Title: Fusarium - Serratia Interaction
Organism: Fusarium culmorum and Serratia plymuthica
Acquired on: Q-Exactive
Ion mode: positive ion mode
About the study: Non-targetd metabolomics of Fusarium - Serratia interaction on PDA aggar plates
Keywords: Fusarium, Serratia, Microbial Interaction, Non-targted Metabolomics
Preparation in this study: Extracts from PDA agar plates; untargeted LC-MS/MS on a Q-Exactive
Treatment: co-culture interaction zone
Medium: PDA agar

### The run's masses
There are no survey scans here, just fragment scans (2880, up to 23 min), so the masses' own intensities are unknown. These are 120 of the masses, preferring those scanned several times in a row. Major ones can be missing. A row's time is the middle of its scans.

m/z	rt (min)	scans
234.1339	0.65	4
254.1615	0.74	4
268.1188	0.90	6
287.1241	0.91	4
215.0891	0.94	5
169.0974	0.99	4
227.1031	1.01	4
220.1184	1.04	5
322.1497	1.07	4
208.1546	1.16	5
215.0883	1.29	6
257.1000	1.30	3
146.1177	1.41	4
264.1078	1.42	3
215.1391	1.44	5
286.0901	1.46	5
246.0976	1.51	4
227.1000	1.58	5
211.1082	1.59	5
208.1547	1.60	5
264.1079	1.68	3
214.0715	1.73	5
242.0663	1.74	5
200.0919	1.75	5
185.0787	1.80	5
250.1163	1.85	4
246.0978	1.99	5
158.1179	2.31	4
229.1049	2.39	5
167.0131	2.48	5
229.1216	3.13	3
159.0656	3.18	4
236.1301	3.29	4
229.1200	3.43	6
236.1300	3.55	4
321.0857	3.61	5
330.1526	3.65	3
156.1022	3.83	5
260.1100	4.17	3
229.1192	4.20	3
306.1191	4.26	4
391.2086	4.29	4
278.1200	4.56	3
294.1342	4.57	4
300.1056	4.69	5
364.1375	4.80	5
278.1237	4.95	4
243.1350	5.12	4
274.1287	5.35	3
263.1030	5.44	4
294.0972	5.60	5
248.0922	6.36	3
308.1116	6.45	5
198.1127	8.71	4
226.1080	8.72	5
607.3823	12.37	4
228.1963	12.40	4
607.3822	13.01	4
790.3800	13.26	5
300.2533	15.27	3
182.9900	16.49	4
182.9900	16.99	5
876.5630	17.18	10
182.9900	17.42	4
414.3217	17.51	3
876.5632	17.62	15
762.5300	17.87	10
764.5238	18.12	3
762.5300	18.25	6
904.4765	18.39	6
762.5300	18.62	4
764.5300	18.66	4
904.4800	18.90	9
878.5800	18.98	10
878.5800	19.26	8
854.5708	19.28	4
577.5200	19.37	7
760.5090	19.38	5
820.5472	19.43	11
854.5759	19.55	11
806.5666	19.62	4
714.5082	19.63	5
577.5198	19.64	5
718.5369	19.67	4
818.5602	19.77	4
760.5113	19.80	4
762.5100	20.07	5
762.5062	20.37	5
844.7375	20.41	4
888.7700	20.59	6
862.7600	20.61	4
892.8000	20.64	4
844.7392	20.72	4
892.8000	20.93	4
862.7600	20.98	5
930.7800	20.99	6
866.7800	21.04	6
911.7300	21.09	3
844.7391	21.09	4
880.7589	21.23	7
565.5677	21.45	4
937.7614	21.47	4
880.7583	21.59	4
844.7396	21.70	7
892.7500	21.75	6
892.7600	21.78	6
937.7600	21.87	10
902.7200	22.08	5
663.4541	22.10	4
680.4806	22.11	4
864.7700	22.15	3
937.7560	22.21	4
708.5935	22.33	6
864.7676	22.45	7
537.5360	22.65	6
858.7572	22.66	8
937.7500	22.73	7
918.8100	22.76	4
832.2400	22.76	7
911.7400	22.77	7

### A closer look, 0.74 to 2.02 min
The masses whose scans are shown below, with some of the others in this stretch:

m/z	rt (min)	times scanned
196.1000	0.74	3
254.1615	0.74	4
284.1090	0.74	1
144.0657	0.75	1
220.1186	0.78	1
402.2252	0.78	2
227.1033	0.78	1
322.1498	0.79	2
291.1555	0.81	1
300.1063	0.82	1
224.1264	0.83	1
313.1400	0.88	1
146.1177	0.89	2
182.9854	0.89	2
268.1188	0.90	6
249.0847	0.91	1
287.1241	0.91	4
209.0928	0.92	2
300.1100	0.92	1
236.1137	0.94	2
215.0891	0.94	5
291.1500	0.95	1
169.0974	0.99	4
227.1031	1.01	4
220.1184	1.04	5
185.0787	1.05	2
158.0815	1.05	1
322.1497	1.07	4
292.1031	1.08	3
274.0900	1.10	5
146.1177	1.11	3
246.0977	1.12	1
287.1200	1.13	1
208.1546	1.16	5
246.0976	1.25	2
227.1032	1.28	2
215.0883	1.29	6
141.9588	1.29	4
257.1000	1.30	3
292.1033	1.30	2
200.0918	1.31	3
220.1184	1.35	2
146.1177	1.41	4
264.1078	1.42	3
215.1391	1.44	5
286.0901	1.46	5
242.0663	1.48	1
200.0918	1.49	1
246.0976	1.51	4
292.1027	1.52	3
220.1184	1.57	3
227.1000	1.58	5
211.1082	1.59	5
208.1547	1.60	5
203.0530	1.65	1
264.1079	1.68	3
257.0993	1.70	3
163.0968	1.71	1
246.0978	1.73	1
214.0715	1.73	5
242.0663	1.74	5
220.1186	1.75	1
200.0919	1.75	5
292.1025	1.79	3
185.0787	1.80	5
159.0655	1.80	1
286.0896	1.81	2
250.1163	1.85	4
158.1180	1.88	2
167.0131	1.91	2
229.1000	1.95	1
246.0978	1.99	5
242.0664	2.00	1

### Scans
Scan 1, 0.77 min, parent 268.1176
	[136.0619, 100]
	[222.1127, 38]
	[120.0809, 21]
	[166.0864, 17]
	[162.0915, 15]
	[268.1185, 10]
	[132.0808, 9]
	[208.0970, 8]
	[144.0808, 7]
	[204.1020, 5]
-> Likely formula C13H17NO5 ([M+H]+, ion C13H18NO5+).

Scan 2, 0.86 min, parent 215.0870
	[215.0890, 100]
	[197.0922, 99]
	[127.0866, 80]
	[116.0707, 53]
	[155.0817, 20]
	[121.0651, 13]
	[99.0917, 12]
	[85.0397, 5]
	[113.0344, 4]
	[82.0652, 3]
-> No confident formula. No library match.

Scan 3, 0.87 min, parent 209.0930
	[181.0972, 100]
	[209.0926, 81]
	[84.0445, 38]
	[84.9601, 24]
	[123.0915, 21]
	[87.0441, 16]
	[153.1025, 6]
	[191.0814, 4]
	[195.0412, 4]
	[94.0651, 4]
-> Composition C10H13N2O3+; not identified further.
Peaks: 84.0445: C4H6NO+; 87.0441: C4H7O2+; 123.0915: C7H11N2+ (C3H2O3 lost); 153.1025: C8H13N2O+ (C2O2 lost); 181.0972: C9H13N2O2+ (CO lost); 191.0814: C10H11N2O2+ (H2O lost); 209.0926: C10H13N2O3+ (precursor)

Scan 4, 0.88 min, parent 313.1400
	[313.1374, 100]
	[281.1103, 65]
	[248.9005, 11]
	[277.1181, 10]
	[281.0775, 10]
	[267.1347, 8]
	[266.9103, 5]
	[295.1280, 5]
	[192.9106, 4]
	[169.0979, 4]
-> Neutral losses: 2 H2O to 277.1181, CH2O2 to 267.1347. No confident formula. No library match.

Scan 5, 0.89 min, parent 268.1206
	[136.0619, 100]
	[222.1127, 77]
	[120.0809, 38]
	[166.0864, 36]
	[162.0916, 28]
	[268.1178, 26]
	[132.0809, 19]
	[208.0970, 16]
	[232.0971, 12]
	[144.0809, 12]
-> Likely formula C13H17NO5 ([M+H]+, ion C13H18NO5+).
Peaks: 120.0809: C8H10N+; 132.0809: C9H10N+; 144.0809: C10H10N+; 162.0916: C10H12NO+; 166.0864: C9H12NO2+; 208.0970: C11H14NO3+ (C2H4O2 lost); 222.1127: C12H16NO3+ (CH2O2 lost); 232.0971: C13H14NO3+ (2 H2O lost); 268.1178: C13H18NO5+ (precursor)

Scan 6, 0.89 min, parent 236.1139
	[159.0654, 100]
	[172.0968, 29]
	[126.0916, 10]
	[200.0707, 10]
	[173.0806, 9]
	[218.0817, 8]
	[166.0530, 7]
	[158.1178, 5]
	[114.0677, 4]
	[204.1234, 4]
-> Composition C9H18NO6+; not identified further.
Peaks: 158.1178: C8H16NO2+ (CH2O4 lost); 159.0654: C7H11O4+ (C2H7NO2 lost); 172.0968: C8H14NO3+ (CH2O2 + H2O lost); 173.0806: C8H13O4+ (CH5NO2 lost)

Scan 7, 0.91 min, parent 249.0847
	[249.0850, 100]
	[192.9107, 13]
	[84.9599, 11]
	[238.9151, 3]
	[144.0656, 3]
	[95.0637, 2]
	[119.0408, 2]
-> Composition C10H14N2NaO4+; not identified further. Another ion of the same compound would help confirm this.

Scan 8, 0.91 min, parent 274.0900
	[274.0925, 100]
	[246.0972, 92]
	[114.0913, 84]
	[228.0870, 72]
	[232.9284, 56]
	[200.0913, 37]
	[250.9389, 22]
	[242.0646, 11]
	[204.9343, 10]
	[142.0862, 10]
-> Tentative composition C11H16NO7+.
Peaks: 114.0913: C6H12NO+; 142.0862: C7H12NO2+; 200.0913: C9H14NO4+ (C2H2O3 lost); 228.0870: C10H14NO5+ (CH2O2 lost); 242.0646: C10H12NO6+ (CH4O lost); 246.0972: C10H16NO6+ (CO lost); 274.0925: C11H16NO7+ (precursor)

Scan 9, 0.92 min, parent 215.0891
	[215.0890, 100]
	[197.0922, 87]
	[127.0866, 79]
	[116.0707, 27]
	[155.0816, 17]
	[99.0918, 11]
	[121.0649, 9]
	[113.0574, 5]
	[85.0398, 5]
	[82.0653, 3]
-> Low-mass fragments fit 99.0918 C5H11N2+, 85.0398 C3H5N2O+. No confident formula. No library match.

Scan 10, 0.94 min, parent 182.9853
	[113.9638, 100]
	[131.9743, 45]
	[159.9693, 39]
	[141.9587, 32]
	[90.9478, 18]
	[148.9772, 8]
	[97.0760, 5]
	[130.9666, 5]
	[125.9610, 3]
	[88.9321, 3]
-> Reads as inorganic or metal-containing ion.

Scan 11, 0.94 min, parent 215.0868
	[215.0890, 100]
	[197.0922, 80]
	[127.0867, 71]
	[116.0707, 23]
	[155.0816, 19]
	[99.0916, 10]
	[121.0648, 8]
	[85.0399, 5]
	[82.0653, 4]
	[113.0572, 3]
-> Low-mass fragments fit 116.0707 C5H10NO2+, 85.0399 C3H5N2O+. No confident formula. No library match.

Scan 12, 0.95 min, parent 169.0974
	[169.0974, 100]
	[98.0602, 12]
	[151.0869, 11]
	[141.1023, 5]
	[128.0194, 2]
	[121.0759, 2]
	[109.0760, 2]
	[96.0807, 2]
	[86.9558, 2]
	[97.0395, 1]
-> Composition C8H13N2O2+; not identified further.
Candidates for C8H12N2O2 [M+H]+, with the chance of each: Cyclo(-Ala-Pro), CC1N=C(O)C2CCCN2C1=O 0.11; none of these 0.89
Peaks: 96.0807: C6H10N+ (C2H3NO2 lost); 97.0395: C4H5N2O+ (C4H8O lost); 98.0602: C5H8NO+ (C3H5NO lost); 109.0760: C6H9N2+ (C2H4O2 lost); 121.0759: C7H9N2+ (CH4O2 lost); 141.1023: C7H13N2O+ (CO lost); 151.0869: C8H11N2O+ (H2O lost); 169.0974: C8H13N2O2+ (precursor)

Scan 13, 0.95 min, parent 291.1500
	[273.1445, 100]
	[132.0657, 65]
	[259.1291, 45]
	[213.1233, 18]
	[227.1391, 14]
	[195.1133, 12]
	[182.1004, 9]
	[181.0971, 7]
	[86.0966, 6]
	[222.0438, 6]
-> Low-mass fragments fit 132.0657 C5H10NO3+, 86.0966 C5H12N+. No confident formula. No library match.

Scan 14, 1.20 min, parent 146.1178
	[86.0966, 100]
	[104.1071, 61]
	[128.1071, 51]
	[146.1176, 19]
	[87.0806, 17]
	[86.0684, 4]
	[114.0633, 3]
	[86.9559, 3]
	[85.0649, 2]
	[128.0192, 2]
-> Composition C7H16NO2+; not identified further.
Peaks: 86.0966: C5H12N+ (C2H4O2 lost); 87.0806: C5H11O+ (C2H5NO lost); 104.1071: C5H14NO+ (C2H2O lost); 128.1071: C7H14NO+ (H2O lost); 146.1176: C7H16NO2+ (precursor)

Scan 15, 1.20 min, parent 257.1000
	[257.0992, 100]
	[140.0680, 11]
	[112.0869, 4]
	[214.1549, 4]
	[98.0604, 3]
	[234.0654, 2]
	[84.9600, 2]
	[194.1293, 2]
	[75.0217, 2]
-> Tentative composition C10H18NaO6+. Another ion of the same compound would help confirm this.

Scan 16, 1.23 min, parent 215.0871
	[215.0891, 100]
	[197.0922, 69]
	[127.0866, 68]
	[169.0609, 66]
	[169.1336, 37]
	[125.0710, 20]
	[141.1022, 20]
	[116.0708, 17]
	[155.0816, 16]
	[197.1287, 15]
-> No confident formula. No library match.

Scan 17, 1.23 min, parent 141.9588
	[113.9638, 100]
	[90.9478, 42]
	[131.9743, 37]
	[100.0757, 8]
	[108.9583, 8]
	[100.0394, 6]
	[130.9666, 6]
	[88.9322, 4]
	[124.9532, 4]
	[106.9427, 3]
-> Reads as inorganic or metal-containing ion.

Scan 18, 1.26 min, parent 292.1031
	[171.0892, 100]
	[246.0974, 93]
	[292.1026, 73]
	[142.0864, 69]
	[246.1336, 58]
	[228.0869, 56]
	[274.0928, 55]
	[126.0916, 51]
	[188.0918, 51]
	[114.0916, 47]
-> Composition C11H18NO8+; not identified further.
Peaks: 114.0916: C6H12NO+; 126.0916: C7H12NO+; 142.0864: C7H12NO2+; 188.0918: C8H14NO4+; 228.0869: C10H14NO5+ (CH2O2 + H2O lost); 246.0974: C10H16NO6+ (CH2O2 lost); 274.0928: C11H16NO7+ (H2O lost); 292.1026: C11H18NO8+ (precursor)

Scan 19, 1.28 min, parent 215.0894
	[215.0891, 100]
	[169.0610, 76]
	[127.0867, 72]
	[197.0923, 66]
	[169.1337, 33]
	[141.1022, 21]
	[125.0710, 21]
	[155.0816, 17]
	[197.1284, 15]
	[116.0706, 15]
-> No confident formula. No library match.

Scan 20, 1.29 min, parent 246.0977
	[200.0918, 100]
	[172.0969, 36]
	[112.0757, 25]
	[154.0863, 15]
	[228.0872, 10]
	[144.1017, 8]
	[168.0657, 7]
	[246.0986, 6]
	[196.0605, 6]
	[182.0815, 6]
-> Composition C10H16NO6+; not identified further.
Peaks: 112.0757: C6H10NO+; 144.1017: C7H14NO2+; 154.0863: C8H12NO2+ (C2H4O4 lost); 168.0657: C8H10NO3+ (C2H6O3 lost); 172.0969: C8H14NO3+ (C2H2O3 lost); 182.0815: C9H12NO3+ (CH2O2 + H2O lost); 196.0605: C9H10NO4+; 200.0918: C9H14NO4+ (CH2O2 lost); 228.0872: C10H14NO5+ (H2O lost); 246.0986: C10H16NO6+ (precursor)

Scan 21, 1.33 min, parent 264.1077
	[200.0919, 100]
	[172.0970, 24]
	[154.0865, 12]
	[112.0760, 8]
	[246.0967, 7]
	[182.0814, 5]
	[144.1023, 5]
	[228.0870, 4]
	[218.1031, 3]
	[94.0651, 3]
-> Likely formula C10H17NO7 ([M+H]+, ion C10H18NO7+). Class: Carboxylic acids and derivatives.
Candidates for C10H17NO7 [M+H]+, with the chance of each: CC(C)C(NC(C(=O)O)C(O)CC(=O)O)C(=O)O (in silico) 0.09; O=C(O)CCCCC(NC(CO)C(=O)O)C(=O)O (in silico) 0.04; CC(C)C(O)C(NC(CC(=O)O)C(=O)O)C(=O)O (in silico) 0.03; CC(C)CC(NC(C(=O)O)C(O)C(=O)O)C(=O)O (in silico) 0.03; none of these 0.81
Peaks: 112.0760: C6H10NO+; 144.1023: C7H14NO2+; 154.0865: C8H12NO2+; 172.0970: C8H14NO3+ (C2H4O4 lost); 182.0814: C9H12NO3+; 200.0919: C9H14NO4+ (CH2O2 + H2O lost); 228.0870: C10H14NO5+ (2 H2O lost); 246.0967: C10H16NO6+ (H2O lost)

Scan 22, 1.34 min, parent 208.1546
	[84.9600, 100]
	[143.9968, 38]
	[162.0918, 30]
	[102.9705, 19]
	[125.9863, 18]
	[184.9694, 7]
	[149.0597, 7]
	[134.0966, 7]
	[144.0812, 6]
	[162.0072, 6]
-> Tentative composition C9H22NO4+. This spectrum alone may not be enough to confirm it. Some main peaks are unassigned, so the spectrum may be mixed.

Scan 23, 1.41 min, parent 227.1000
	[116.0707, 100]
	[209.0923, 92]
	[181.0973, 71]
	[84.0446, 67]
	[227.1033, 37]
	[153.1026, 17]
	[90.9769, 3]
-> Likely formula C10H14N2O4 ([M+H]+, ion C10H15N2O4+). Class: Carboxylic acids and derivatives.
Peaks: 84.0446: C4H6NO+; 116.0707: C5H10NO2+; 153.1026: C8H13N2O+ (C2H2O3 lost); 181.0973: C9H13N2O2+ (CH2O2 lost); 209.0923: C10H13N2O3+ (H2O lost); 227.1033: C10H15N2O4+ (precursor)

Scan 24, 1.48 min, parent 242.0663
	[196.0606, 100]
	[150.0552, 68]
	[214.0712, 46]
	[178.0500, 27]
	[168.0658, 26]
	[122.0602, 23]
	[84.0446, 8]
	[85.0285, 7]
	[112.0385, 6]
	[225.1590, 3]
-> Composition C10H12NO6+; not identified further.
Candidates, with the chance of each: O=C(O)CCC(C(=O)O)N1C(=O)CCC1C(=O)O as [M+H-H2O]+ (in silico) 0.16; 2-(4-carboxy-2-oxopyrrolidin-1-yl)pentanedioic acid, O=C(O)CCC(C(=O)O)N1CC(C(=O)O)CC1=O as [M+H-H2O]+ 0.05; 2-(3-methyl-2,5-dioxopyrrol-1-yl)pentanedioic acid, CC1=CC(=O)N(C(CCC(=O)O)C(=O)O)C1=O as [M+H]+ 0.04; none of these 0.75
Peaks: 84.0446: C4H6NO+; 85.0285: C4H5O2+; 112.0385: C5H6NO2+; 122.0602: C7H8NO+; 150.0552: C8H8NO2+ (C2H4O4 lost); 168.0658: C8H10NO3+ (C2H2O3 lost); 178.0500: C9H8NO3+ (CH2O2 + H2O lost); 196.0606: C9H10NO4+ (CH2O2 lost); 214.0712: C9H12NO5+ (CO lost)

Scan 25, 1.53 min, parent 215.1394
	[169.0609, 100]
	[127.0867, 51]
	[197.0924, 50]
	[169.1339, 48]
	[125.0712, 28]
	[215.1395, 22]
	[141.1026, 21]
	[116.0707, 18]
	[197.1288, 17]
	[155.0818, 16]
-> Tentative composition C10H19N2O3+.
Candidates for C10H18N2O3 [M+H]+, with the chance of each: CC(C)CC1NC(=O)C(C(C)O)NC1=O 0.08; 3-butan-2-yl-6-(1-hydroxyethyl)piperazine-2,5-dione, CCC(C)C1NC(=O)C(C(C)O)NC1=O (in silico) 0.03; none of these 0.89
Peaks: 116.0707: C5H10NO2+ (C5H9NO lost); 125.0712: C6H9N2O+ (C4H10O2 lost); 127.0867: C6H11N2O+ (C4H8O2 lost); 141.1026: C7H13N2O+ (C3H6O2 lost); 155.0818: C7H11N2O2+ (C3H8O lost); 169.1339: C9H17N2O+ (CH2O2 lost); 197.1288: C10H17N2O2+ (H2O lost); 215.1395: C10H19N2O3+ (precursor)

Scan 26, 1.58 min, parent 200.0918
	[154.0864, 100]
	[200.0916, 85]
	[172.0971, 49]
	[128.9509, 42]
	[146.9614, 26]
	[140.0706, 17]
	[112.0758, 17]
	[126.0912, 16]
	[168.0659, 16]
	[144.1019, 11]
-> Composition C9H14NO4+; not identified further.
Peaks: 112.0758: C6H10NO+ (C3H4O3 lost); 126.0912: C7H12NO+ (C2H2O3 lost); 140.0706: C7H10NO2+ (C2H4O2 lost); 144.1019: C7H14NO2+ (C2O2 lost); 154.0864: C8H12NO2+ (CH2O2 lost); 168.0659: C8H10NO3+ (CH4O lost); 172.0971: C8H14NO3+ (CO lost); 200.0916: C9H14NO4+ (precursor)

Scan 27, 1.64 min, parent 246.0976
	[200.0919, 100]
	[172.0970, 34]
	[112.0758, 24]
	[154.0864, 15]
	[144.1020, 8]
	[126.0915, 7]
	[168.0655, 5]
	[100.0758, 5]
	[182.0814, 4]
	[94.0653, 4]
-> Composition C10H16NO6+; not identified further.
Peaks: 100.0758: C5H10NO+; 112.0758: C6H10NO+; 126.0915: C7H12NO+; 144.1020: C7H14NO2+; 154.0864: C8H12NO2+ (C2H4O4 lost); 168.0655: C8H10NO3+ (C2H6O3 lost); 172.0970: C8H14NO3+ (C2H2O3 lost); 182.0814: C9H12NO3+ (CH2O2 + H2O lost); 200.0919: C9H14NO4+ (CH2O2 lost)

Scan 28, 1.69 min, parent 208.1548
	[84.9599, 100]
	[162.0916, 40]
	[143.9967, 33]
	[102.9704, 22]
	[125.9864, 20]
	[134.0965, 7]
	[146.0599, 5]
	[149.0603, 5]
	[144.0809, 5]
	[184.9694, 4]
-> Tentative composition C9H22NO4+. This spectrum alone may not be enough to confirm it. Some main peaks are unassigned, so the spectrum may be mixed.

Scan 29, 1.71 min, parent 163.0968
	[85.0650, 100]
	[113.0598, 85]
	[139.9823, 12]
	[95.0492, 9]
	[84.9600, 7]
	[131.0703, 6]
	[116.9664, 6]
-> Likely formula C7H14O4 ([M+H]+, ion C7H15O4+).
Peaks: 85.0650: C5H9O+ (C2H6O3 lost); 95.0492: C6H7O+; 113.0598: C6H9O2+; 131.0703: C6H11O3+ (CH4O lost)

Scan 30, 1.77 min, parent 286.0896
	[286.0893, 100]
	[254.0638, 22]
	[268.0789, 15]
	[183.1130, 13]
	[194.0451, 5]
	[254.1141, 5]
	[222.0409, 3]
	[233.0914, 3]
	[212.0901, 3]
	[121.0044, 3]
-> Likely formula C10H17NO7 ([M+Na]+, ion C10H17NNaO7+). Class: Carboxylic acids and derivatives. Another ion of the same compound would help confirm this.
Peaks: 194.0451: C9H8NO4+; 212.0901: C8H15NNaO4+ (C2H2O3 lost); 254.0638: C9H13NNaO6+ (CH4O lost); 268.0789: C10H15NNaO6+ (H2O lost); 286.0893: C10H17NNaO7+ (precursor)

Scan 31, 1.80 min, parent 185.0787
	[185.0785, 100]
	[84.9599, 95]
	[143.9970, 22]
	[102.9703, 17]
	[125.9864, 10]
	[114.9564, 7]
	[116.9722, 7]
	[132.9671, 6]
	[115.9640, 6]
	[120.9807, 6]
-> Reads as inorganic or metal-containing ion.

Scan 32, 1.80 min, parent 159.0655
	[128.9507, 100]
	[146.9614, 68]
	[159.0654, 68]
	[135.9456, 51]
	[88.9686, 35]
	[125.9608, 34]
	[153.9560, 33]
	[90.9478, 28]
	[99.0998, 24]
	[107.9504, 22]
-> Reads as inorganic or metal-containing ion.

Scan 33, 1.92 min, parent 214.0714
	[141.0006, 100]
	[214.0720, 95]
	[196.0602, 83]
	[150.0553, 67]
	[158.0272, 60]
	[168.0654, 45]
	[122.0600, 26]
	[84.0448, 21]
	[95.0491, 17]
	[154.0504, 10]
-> Composition C9H12NO5+; not identified further. Class: Carboxylic acids and derivatives.
Candidates for C9H11NO5 [M+H]+, with the chance of each: 2-(furan-2-ylamino)pentanedioic acid, O=C(O)CCC(Nc1ccco1)C(=O)O 0.14; 2-(but-2-ynoylamino)pentanedioic acid, CC#CC(=O)NC(CCC(=O)O)C(=O)O 0.04; none of these 0.82
Peaks: 84.0448: C4H6NO+; 95.0491: C6H7O+; 122.0600: C7H8NO+ (C2H4O4 lost); 150.0553: C8H8NO2+ (CH2O2 + H2O lost); 154.0504: C7H8NO3+ (C2H4O2 lost); 168.0654: C8H10NO3+ (CH2O2 lost); 196.0602: C9H10NO4+ (H2O lost); 214.0720: C9H12NO5+ (precursor)

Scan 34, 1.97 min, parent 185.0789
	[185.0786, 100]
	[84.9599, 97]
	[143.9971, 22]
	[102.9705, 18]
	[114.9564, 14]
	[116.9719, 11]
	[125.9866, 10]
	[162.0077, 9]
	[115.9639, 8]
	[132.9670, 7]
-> Reads as inorganic or metal-containing ion.

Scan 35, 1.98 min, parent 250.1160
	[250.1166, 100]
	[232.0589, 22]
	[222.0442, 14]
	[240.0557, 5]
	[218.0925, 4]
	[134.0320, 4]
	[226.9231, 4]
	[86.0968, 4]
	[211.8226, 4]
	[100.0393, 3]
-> Low-mass fragments fit 100.0393 C4H6NO2+, 86.0968 C5H12N+. No confident formula. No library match.

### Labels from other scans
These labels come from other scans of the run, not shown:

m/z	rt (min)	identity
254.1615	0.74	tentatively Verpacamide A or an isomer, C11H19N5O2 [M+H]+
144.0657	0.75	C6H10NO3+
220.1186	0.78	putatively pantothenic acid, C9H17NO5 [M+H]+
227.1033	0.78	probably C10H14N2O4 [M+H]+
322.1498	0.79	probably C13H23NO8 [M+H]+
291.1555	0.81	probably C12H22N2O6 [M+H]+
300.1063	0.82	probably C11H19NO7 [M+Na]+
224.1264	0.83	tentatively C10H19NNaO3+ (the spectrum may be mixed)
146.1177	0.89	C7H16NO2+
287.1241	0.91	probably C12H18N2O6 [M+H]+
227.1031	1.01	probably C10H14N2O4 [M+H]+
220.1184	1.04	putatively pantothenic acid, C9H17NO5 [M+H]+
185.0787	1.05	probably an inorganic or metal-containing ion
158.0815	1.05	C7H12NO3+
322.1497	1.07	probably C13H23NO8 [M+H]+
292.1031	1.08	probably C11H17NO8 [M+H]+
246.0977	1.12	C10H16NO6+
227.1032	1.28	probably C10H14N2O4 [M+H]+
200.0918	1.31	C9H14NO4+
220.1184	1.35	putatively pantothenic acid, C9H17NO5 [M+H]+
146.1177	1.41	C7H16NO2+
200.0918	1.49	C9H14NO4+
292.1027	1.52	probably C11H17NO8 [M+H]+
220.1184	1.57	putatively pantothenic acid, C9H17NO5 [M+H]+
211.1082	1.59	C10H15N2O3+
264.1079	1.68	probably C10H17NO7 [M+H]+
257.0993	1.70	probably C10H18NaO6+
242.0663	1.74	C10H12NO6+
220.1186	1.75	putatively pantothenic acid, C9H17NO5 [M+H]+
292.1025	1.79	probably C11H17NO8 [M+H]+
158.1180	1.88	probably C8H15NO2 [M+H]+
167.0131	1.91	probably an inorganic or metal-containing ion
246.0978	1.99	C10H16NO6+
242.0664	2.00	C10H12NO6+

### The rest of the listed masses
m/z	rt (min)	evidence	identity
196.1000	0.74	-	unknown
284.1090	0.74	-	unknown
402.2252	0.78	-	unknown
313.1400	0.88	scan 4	unknown
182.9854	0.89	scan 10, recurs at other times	probably an inorganic or metal-containing ion (perhaps background, or a peak's tail)
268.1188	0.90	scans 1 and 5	probably C13H17NO5 [M+H]+
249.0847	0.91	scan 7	probably C10H14N2NaO4+
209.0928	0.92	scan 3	C10H13N2O3+
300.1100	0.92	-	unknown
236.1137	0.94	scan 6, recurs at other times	C9H18NO6+ (perhaps background, or a peak's tail)
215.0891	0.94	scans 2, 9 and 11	unknown
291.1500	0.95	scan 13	unknown
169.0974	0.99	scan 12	C8H13N2O2+
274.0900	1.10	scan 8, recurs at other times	tentatively C11H16NO7+ (perhaps background, or a peak's tail)
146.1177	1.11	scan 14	C7H16NO2+
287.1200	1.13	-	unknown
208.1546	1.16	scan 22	tentatively C9H22NO4+ (the spectrum may be mixed)
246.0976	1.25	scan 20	C10H16NO6+
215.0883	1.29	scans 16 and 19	unknown
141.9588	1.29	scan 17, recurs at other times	probably an inorganic or metal-containing ion (perhaps background, or a peak's tail)
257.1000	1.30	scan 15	tentatively C10H18NaO6+
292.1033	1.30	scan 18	C11H18NO8+
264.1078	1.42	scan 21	probably C10H17NO7 [M+H]+
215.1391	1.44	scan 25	tentatively C10H19N2O3+
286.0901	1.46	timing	probably [M+Na]+ of the molecule that gives 264.1078 (C10H17NO7)
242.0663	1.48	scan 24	C10H12NO6+
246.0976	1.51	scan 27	C10H16NO6+
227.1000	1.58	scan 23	probably C10H14N2O4 [M+H]+
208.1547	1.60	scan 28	tentatively C9H22NO4+ (the spectrum may be mixed)
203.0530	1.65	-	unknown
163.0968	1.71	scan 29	probably C7H14O4 [M+H]+
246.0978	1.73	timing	probably [M+H-H2O]+ of the molecule that gives 264.1079 (C10H17NO7)
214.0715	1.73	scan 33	C9H12NO5+
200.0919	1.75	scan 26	C9H14NO4+
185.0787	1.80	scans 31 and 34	probably an inorganic or metal-containing ion
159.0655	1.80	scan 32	probably an inorganic or metal-containing ion
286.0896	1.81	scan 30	probably C10H17NO7 [M+Na]+
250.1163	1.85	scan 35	unknown
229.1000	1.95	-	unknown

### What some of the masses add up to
- At 1.42 min, 2 masses probably come from one molecule, C10H17NO7: 264.1078 [M+H]+ and 286.0901 [M+Na]+.
- At 1.68 min, 2 masses probably come from one molecule, C10H17NO7: 264.1079 [M+H]+ and 246.0978 [M+H-H2O]+.